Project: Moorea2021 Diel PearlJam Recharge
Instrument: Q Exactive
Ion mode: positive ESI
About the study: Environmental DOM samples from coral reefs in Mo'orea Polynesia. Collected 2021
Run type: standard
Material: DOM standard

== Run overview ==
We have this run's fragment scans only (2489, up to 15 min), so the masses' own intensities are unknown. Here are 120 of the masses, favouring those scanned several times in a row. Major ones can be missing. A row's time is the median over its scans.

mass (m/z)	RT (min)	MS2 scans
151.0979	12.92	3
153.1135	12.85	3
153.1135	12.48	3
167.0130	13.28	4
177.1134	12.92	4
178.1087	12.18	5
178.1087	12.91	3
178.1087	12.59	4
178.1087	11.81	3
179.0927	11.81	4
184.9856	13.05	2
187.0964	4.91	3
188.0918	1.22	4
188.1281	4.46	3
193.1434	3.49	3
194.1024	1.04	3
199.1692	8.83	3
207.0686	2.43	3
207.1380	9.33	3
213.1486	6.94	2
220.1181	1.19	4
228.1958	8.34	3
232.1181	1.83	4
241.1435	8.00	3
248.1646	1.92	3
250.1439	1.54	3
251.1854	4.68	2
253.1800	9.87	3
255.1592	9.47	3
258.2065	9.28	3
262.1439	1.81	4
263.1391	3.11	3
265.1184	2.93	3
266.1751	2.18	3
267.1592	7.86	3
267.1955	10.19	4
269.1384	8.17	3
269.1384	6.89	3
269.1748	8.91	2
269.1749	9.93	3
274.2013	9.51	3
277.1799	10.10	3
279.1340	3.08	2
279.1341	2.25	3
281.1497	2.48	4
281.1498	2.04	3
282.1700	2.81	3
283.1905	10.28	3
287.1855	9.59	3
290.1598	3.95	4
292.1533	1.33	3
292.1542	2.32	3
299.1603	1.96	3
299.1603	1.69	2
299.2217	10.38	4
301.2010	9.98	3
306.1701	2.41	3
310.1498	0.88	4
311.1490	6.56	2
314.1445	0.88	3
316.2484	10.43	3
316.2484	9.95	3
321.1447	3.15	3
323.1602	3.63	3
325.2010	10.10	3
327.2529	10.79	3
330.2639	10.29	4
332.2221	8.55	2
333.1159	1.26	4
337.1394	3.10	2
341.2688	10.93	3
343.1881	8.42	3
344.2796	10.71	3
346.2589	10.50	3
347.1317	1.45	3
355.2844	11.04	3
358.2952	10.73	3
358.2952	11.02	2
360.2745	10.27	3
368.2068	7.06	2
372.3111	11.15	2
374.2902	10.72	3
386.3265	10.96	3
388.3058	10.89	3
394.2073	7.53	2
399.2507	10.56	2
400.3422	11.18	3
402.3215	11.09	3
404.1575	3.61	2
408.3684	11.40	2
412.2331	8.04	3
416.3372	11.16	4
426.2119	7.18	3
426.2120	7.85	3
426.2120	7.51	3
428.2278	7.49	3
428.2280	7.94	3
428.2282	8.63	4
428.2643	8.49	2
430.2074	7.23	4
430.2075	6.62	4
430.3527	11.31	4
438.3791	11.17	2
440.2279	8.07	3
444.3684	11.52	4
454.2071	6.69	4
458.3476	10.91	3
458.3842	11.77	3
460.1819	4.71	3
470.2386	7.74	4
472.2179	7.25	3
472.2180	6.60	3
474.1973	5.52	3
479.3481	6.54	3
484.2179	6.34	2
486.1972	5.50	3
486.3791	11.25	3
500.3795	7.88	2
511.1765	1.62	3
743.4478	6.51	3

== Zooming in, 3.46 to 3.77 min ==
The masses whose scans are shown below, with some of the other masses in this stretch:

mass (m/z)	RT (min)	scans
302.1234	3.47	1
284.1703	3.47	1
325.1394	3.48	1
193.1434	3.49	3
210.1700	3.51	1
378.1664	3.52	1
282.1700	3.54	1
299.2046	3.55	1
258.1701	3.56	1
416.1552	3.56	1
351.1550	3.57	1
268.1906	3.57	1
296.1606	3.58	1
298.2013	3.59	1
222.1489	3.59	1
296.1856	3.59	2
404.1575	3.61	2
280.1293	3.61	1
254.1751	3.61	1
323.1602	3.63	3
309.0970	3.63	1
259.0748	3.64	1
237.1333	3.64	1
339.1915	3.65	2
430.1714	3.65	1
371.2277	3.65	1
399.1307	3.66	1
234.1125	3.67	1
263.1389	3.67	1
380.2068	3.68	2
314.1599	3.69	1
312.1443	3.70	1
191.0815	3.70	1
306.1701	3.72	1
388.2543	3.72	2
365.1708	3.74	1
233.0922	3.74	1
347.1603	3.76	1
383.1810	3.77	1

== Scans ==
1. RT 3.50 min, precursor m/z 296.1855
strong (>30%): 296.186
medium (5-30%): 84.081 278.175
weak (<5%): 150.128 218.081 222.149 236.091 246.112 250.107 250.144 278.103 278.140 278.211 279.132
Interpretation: Ion formula C16H26NO4+; adduct and structure open.
Peak assignments: 84.081 C5H10N+; 150.128 C10H16N+; 222.149 C13H20NO2+; 250.144 C14H20NO3+; 278.175 C16H24NO3+; 296.186 C16H26NO4+ (precursor)

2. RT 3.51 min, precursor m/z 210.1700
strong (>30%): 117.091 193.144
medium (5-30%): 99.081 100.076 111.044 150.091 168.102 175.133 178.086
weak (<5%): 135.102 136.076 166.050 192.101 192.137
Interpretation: Ion formula C9H24NO4+; adduct and structure open.
Peak assignments: 99.081 C6H11O+; 117.091 C6H13O2+; 135.102 C6H15O3+; 175.133 C9H19O3+; 193.144 C9H21O4+

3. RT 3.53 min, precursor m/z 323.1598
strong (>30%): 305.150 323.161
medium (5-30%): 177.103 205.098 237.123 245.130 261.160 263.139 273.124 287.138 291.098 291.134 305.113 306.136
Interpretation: Tentative composition C16H23N2O5+.
Peak assignments: 177.103 C10H13N2O+; 205.098 C11H13N2O2+; 237.123 C12H17N2O3+; 261.160 C15H21N2O2+; 263.139 C14H19N2O3+; 273.124 C15H17N2O3+; 291.134 C15H19N2O4+; 305.150 C16H21N2O4+; 323.161 C16H23N2O5+ (precursor)

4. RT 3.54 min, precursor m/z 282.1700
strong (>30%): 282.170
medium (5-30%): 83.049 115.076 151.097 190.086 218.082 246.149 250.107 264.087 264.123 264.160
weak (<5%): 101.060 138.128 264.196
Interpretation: Tentative composition C15H24NO4+.
Peak assignments: 83.049 C5H7O+; 101.060 C5H9O2+; 115.076 C6H11O2+; 138.128 C9H16N+; 151.097 C6H15O4+; 246.149 C15H20NO2+; 264.160 C15H22NO3+; 282.170 C15H24NO4+ (precursor)

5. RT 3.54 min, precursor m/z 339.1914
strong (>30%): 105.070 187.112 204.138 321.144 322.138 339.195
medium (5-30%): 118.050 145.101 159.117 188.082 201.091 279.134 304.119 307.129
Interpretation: By mass alone: 159.117 C12H15+, 145.101 C11H13+, 118.050 C4H8NO3+, 105.070 C8H9+.

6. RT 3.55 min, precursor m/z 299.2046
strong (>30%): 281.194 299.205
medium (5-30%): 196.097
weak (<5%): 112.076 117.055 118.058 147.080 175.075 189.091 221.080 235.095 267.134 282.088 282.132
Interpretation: Tentative composition C16H28NO4+. What was isolated is the M+1 isotope of that ion.

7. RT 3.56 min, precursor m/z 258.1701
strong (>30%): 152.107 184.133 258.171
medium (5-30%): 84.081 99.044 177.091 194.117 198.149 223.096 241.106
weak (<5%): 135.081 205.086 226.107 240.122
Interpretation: Tentative composition C13H24NO4+.
Peak assignments: 84.081 C5H10N+; 99.044 C5H7O2+; 135.081 C9H11O+; 152.107 C9H14NO+; 177.091 C11H13O2+; 184.133 C10H18NO2+; 194.117 C11H16NO2+; 198.149 C11H20NO2+; 258.171 C13H24NO4+ (precursor)

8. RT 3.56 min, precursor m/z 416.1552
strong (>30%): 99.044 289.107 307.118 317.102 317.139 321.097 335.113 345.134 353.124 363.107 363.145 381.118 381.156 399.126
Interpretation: Ion C18H26NO10+, likely [M+NH4]+ of C18H22O10; structure open.
Peak assignments: 99.044 C5H7O2+; 289.107 C16H17O5+; 307.118 C16H19O6+; 317.102 C17H17O6+; 321.097 C16H17O7+; 335.113 C17H19O7+; 353.124 C17H21O8+; 363.107 C18H19O8+; 381.118 C18H21O9+

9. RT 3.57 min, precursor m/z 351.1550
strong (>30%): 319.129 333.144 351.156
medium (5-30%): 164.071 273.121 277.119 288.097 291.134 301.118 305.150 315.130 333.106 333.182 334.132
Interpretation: Ion formula C17H23N2O6+; adduct and structure open.
Peak assignments: 164.071 C9H10NO2+; 273.121 C12H19NO6+•; 277.119 C14H17N2O4+; 291.134 C15H19N2O4+; 301.118 C16H17N2O4+; 305.150 C16H21N2O4+; 319.129 C16H19N2O5+; 333.144 C17H21N2O5+; 351.156 C17H23N2O6+ (precursor)

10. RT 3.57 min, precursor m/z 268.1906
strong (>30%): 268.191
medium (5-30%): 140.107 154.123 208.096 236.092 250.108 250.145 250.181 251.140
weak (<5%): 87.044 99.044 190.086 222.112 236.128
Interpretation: Ion C15H26NO3+, likely [M+H]+ of C15H25NO3; structure open.
Peak assignments: 87.044 C4H7O2+; 99.044 C5H7O2+; 140.107 C8H14NO+; 154.123 C9H16NO+; 250.181 C15H24NO2+; 268.191 C15H26NO3+ (precursor)

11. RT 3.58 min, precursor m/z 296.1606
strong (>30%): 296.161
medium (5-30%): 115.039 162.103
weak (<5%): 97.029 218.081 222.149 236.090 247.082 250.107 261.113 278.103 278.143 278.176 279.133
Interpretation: Ion formula C14H22N3O4+; adduct and structure open. This ion alone may not settle the call.
Peak assignments: 97.029 C5H5O2+; 115.039 C5H7O3+; 162.103 C9H12N3+; 218.081 C12H12NO3+; 222.149 C13H20NO2+; 250.107 C13H16NO4+; 296.161 C14H22N3O4+ (precursor)

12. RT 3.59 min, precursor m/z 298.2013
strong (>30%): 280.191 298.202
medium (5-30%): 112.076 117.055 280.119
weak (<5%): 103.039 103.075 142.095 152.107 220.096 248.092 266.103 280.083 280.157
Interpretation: Ion C16H28NO4+, likely [M+H]+ of C16H27NO4; structure open.
Peak assignments: 103.039 C4H7O3+; 103.075 C5H11O2+; 112.076 C6H10NO+; 117.055 C5H9O3+; 152.107 C9H14NO+; 280.191 C16H26NO3+; 298.202 C16H28NO4+ (precursor)

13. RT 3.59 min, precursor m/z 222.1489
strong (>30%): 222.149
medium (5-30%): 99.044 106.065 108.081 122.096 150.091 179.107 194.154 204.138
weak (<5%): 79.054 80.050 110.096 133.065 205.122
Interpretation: Ion formula C13H20NO2+; adduct and structure open.
Peak assignments: 79.054 C6H7+; 80.050 C5H6N+; 99.044 C5H7O2+; 106.065 C7H8N+; 108.081 C7H10N+; 110.096 C7H12N+; 122.096 C8H12N+; 133.065 C9H9O+; 150.091 C9H12NO+; 179.107 C11H15O2+; 194.154 C12H20NO+; 204.138 C13H18NO+; 205.122 C13H17O2+; 222.149 C13H20NO2+ (precursor)

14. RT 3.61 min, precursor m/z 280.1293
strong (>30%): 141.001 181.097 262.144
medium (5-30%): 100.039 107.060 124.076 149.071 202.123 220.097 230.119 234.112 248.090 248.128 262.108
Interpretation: Tentative composition C13H18N3O4+.
Peak assignments: 100.039 C4H6NO2+; 107.060 C6H7N2+; 124.076 C7H10NO+; 149.071 C8H9N2O+; 181.097 C9H13N2O2+; 220.097 C12H14NO3+

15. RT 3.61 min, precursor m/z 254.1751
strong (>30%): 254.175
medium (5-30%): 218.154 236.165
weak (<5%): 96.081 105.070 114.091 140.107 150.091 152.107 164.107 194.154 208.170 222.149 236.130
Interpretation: Ion C14H24NO3+, likely [M+H]+ of C14H23NO3; structure open.
Peak assignments: 96.081 C6H10N+; 105.070 C8H9+; 114.091 C6H12NO+; 140.107 C8H14NO+; 150.091 C9H12NO+; 152.107 C9H14NO+; 164.107 C10H14NO+; 194.154 C12H20NO+; 208.170 C13H22NO+; 218.154 C14H20NO+; 222.149 C13H20NO2+; 236.165 C14H22NO2+; 254.175 C14H24NO3+ (precursor)

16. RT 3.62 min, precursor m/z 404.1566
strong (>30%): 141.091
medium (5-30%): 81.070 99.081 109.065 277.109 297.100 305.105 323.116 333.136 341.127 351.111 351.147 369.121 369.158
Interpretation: Tentative composition C17H26NO10+. A better scan would help confirm this.
Peak assignments: 81.070 C6H9+; 99.081 C6H11O+; 109.065 C7H9O+; 141.091 C8H13O2+

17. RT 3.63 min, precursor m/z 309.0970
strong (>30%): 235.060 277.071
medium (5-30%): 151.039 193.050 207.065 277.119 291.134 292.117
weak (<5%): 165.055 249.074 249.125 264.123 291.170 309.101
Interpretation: Ion C15H17O7+, likely [M+H]+ of C15H16O7; structure open.
Peak assignments: 151.039 C8H7O3+; 193.050 C10H9O4+; 207.065 C11H11O4+; 235.060 C12H11O5+; 277.071 C14H13O6+; 309.101 C15H17O7+ (precursor)

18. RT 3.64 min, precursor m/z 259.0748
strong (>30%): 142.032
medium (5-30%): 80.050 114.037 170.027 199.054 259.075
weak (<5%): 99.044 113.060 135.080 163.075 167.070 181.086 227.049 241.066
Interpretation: Ion C10H15N2O4S+, likely [M+H]+ of C10H14N2O4S; structure open. Class: Carboxylic acids and derivatives.
Peak assignments: 80.050 C5H6N+; 113.060 C6H9O2+; 114.037 C5H8NS+; 142.032 C6H8NOS+; 170.027 C7H8NO2S+; 199.054 C8H11N2O2S+; 227.049 C9H11N2O3S+; 259.075 C10H15N2O4S+ (precursor)

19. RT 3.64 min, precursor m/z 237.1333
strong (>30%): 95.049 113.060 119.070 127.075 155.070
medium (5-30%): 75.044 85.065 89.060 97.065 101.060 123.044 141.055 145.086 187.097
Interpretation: Ion C10H21O6+, likely [M+H]+ of C10H20O6; structure open.
Peak assignments: 75.044 C3H7O2+; 85.065 C5H9O+; 89.060 C4H9O2+; 95.049 C6H7O+; 97.065 C6H9O+; 101.060 C5H9O2+; 113.060 C6H9O2+; 119.070 C5H11O3+; 123.044 C7H7O2+; 127.075 C7H11O2+; 141.055 C7H9O3+; 145.086 C7H13O3+; 155.070 C8H11O3+; 187.097 C9H15O4+

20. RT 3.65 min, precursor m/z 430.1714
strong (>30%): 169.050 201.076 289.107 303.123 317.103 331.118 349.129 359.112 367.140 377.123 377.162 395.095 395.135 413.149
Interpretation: Ion C19H28NO10+, likely [M+NH4]+ of C19H24O10; structure open.
Peak assignments: 169.050 C8H9O4+; 201.076 C9H13O5+; 289.107 C16H17O5+; 303.123 C17H19O5+; 317.103 C17H17O6+; 331.118 C18H19O6+; 349.129 C18H21O7+; 359.112 C19H19O7+; 367.140 C18H23O8+; 377.123 C19H21O8+; 395.135 C19H23O9+

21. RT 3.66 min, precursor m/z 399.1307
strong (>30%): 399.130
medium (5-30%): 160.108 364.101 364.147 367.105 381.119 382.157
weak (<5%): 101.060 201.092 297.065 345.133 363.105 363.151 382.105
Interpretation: Losses from the precursor: NH3 to 382.105, H2O to 381.119, CH4O to 367.105. By mass alone: 160.108 C6H14N3O2+, 101.060 C5H9O2+.

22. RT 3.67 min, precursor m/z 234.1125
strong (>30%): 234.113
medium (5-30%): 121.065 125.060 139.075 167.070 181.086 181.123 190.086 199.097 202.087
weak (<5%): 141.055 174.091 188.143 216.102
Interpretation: Ion formula C13H16NO3+; adduct and structure open.
Peak assignments: 121.065 C8H9O+; 125.060 C7H9O2+; 139.075 C8H11O2+; 141.055 C7H9O3+; 167.070 C9H11O3+; 174.091 C11H12NO+; 181.086 C10H13O3+; 190.086 C11H12NO2+; 202.087 C12H12NO2+; 216.102 C13H14NO2+; 234.113 C13H16NO3+ (precursor)

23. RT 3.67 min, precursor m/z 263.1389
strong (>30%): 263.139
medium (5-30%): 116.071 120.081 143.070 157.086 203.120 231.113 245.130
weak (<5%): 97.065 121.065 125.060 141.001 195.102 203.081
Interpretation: Tentative composition C14H19N2O3+.
Peak assignments: 97.065 C6H9O+; 116.071 C5H10NO2+; 120.081 C8H10N+; 121.065 C8H9O+; 125.060 C7H9O2+; 143.070 C7H11O3+; 157.086 C8H13O3+; 195.102 C11H15O3+; 203.081 C11H11N2O2+; 231.113 C13H15N2O2+; 263.139 C14H19N2O3+ (precursor)

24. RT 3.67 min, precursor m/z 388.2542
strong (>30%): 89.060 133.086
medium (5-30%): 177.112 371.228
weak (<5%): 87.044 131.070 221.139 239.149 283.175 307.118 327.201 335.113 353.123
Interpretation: Octaethylene glycol, OCCOCCOCCOCCOCCOCCOCCOCCO; C16H34O9, [M+NH4]+. No standard was run.
Ranked candidates for C16H34O9 [M+NH4]+: 0.91 Octaethylene glycol, OCCOCCOCCOCCOCCOCCOCCOCCO; 0.09 not listed
Peak assignments: 87.044 C4H7O2+; 89.060 C4H9O2+ (*CCOCCO); 133.086 C6H13O3+ (*CCOCCOCCO); 177.112 C8H17O4+ (*CCOCCOCCOCCO); 371.228 C16H35O9+

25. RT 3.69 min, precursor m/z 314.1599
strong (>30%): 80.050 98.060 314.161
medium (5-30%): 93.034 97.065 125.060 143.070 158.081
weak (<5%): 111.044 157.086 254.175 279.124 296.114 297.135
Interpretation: Ion formula C15H24NO6+; adduct and structure open.
Peak assignments: 80.050 C5H6N+; 93.034 C6H5O+; 97.065 C6H9O+; 98.060 C5H8NO+; 125.060 C7H9O2+; 143.070 C7H11O3+; 158.081 C7H12NO3+; 314.161 C15H24NO6+ (precursor)

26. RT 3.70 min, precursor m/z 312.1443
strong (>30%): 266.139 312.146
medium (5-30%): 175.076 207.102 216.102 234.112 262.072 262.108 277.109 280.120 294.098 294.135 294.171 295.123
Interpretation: Ion C15H22NO6+, likely [M+H]+ of C15H21NO6; structure open.
Peak assignments: 175.076 C11H11O2+; 207.102 C12H15O3+; 216.102 C13H14NO2+; 234.112 C13H16NO3+; 262.108 C14H16NO4+; 266.139 C14H20NO4+; 294.135 C15H20NO5+; 312.146 C15H22NO6+ (precursor)

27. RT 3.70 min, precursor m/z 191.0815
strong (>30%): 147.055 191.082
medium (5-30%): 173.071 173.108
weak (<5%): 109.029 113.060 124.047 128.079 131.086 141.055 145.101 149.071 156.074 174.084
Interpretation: Ion C10H11N2O2+, likely [M+H]+ of C10H10N2O2; structure open.
Ranked candidates for C10H10N2O2 [M+H]+: 0.10 3-(2-Hydroxyethyl)quinazolin-4(3H)-one, O=c1c2ccccc2ncn1CCO; 0.05 2-[(1S)-1-hydroxyethyl]-1H-quinazolin-4-one, CC(O)c1nc(O)c2ccccc2n1; 0.85 not listed
Peak assignments: 147.055 C8H7N2O+; 173.071 C10H9N2O+; 191.082 C10H11N2O2+ (precursor)

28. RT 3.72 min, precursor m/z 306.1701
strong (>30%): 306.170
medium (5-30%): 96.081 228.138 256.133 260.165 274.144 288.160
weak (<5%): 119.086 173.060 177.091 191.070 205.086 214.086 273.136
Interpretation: Ion C17H24NO4+, likely [M+H]+ of C17H23NO4; structure open.
Peak assignments: 96.081 C6H10N+; 119.086 C9H11+; 173.060 C11H9O2+; 177.091 C11H13O2+; 191.070 C11H11O3+; 205.086 C12H13O3+; 228.138 C15H18NO+; 256.133 C16H18NO2+; 260.165 C16H22NO2+; 274.144 C16H20NO3+; 288.160 C17H22NO3+; 306.170 C17H24NO4+ (precursor)

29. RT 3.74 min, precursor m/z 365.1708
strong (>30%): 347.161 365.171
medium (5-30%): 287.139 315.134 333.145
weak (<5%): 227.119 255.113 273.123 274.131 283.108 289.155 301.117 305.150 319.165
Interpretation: Ion formula C18H25N2O6+; adduct and structure open.
Peak assignments: 227.119 C14H15N2O+; 255.113 C15H15N2O2+; 273.123 C15H17N2O3+; 283.108 C16H15N2O3+; 287.139 C16H19N2O3+; 289.155 C16H21N2O3+; 305.150 C16H21N2O4+; 315.134 C17H19N2O4+; 319.165 C17H23N2O4+; 333.145 C17H21N2O5+; 347.161 C18H23N2O5+; 365.171 C18H25N2O6+ (precursor)

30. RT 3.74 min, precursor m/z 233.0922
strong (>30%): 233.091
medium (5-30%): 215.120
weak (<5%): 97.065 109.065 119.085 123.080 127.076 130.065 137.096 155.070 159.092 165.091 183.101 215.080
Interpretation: Tentative composition C12H13N2O3+.
Peak assignments: 97.065 C6H9O+; 109.065 C7H9O+; 119.085 C9H11+; 123.080 C8H11O+; 130.065 C9H8N+; 137.096 C9H13O+; 155.070 C8H11O3+; 159.092 C10H11N2+; 165.091 C10H13O2+; 233.091 C12H13N2O3+ (precursor)

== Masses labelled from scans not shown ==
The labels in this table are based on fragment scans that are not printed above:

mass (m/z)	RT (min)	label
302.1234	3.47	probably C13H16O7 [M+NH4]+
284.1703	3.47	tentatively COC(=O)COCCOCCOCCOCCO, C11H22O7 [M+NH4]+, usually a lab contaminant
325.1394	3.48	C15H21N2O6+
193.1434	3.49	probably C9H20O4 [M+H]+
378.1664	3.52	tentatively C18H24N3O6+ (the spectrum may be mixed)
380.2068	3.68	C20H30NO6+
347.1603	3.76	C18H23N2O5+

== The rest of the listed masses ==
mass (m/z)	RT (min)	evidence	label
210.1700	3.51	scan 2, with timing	probably [M+NH4]+ of the molecule that gives 193.1434 (C9H20O4)
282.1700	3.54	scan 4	tentatively C15H24NO4+
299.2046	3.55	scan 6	perhaps an isotope peak of C16H28NO4+
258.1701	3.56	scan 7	tentatively C13H24NO4+
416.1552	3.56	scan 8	probably C18H22O10 [M+NH4]+
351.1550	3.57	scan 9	C17H23N2O6+
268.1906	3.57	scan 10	probably C15H25NO3 [M+H]+
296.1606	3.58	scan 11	probably C14H22N3O4+
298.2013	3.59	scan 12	probably C16H27NO4 [M+H]+
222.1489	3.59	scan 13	C13H20NO2+
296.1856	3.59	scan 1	C16H26NO4+
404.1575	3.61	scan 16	tentatively C17H26NO10+
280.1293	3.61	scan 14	tentatively C13H18N3O4+
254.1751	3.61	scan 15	probably C14H23NO3 [M+H]+
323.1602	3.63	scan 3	tentatively C16H23N2O5+
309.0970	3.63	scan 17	probably C15H16O7 [M+H]+
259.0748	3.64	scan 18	probably C10H14N2O4S [M+H]+
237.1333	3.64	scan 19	probably C10H20O6 [M+H]+
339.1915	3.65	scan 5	unlabelled
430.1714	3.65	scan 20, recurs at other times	probably C19H24O10 [M+NH4]+ (perhaps background, or a peak's tail)
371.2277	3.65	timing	probably [M+H]+ of the molecule that gives 388.2543 (Octaethylene glycol), usually a lab contaminant
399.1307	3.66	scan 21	unlabelled
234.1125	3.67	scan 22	C13H16NO3+
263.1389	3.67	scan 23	tentatively C14H19N2O3+
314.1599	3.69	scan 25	C15H24NO6+
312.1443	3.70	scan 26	probably C15H21NO6 [M+H]+
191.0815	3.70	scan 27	probably C10H10N2O2 [M+H]+
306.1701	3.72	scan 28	probably C17H23NO4 [M+H]+
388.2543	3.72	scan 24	Octaethylene glycol, C16H34O9 [M+NH4]+, usually a lab contaminant
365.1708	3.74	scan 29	C18H25N2O6+
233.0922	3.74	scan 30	tentatively C12H13N2O3+
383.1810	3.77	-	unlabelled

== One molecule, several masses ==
- At 3.49 min, 2 masses probably come from one molecule, C9H20O4: 193.1434 [M+H]+ and 210.1700 [M+NH4]+.
- At 3.72 min, 2 masses probably come from one molecule, Octaethylene glycol (C16H34O9), usually a lab contaminant: 388.2543 [M+NH4]+ and 371.2277 [M+H]+.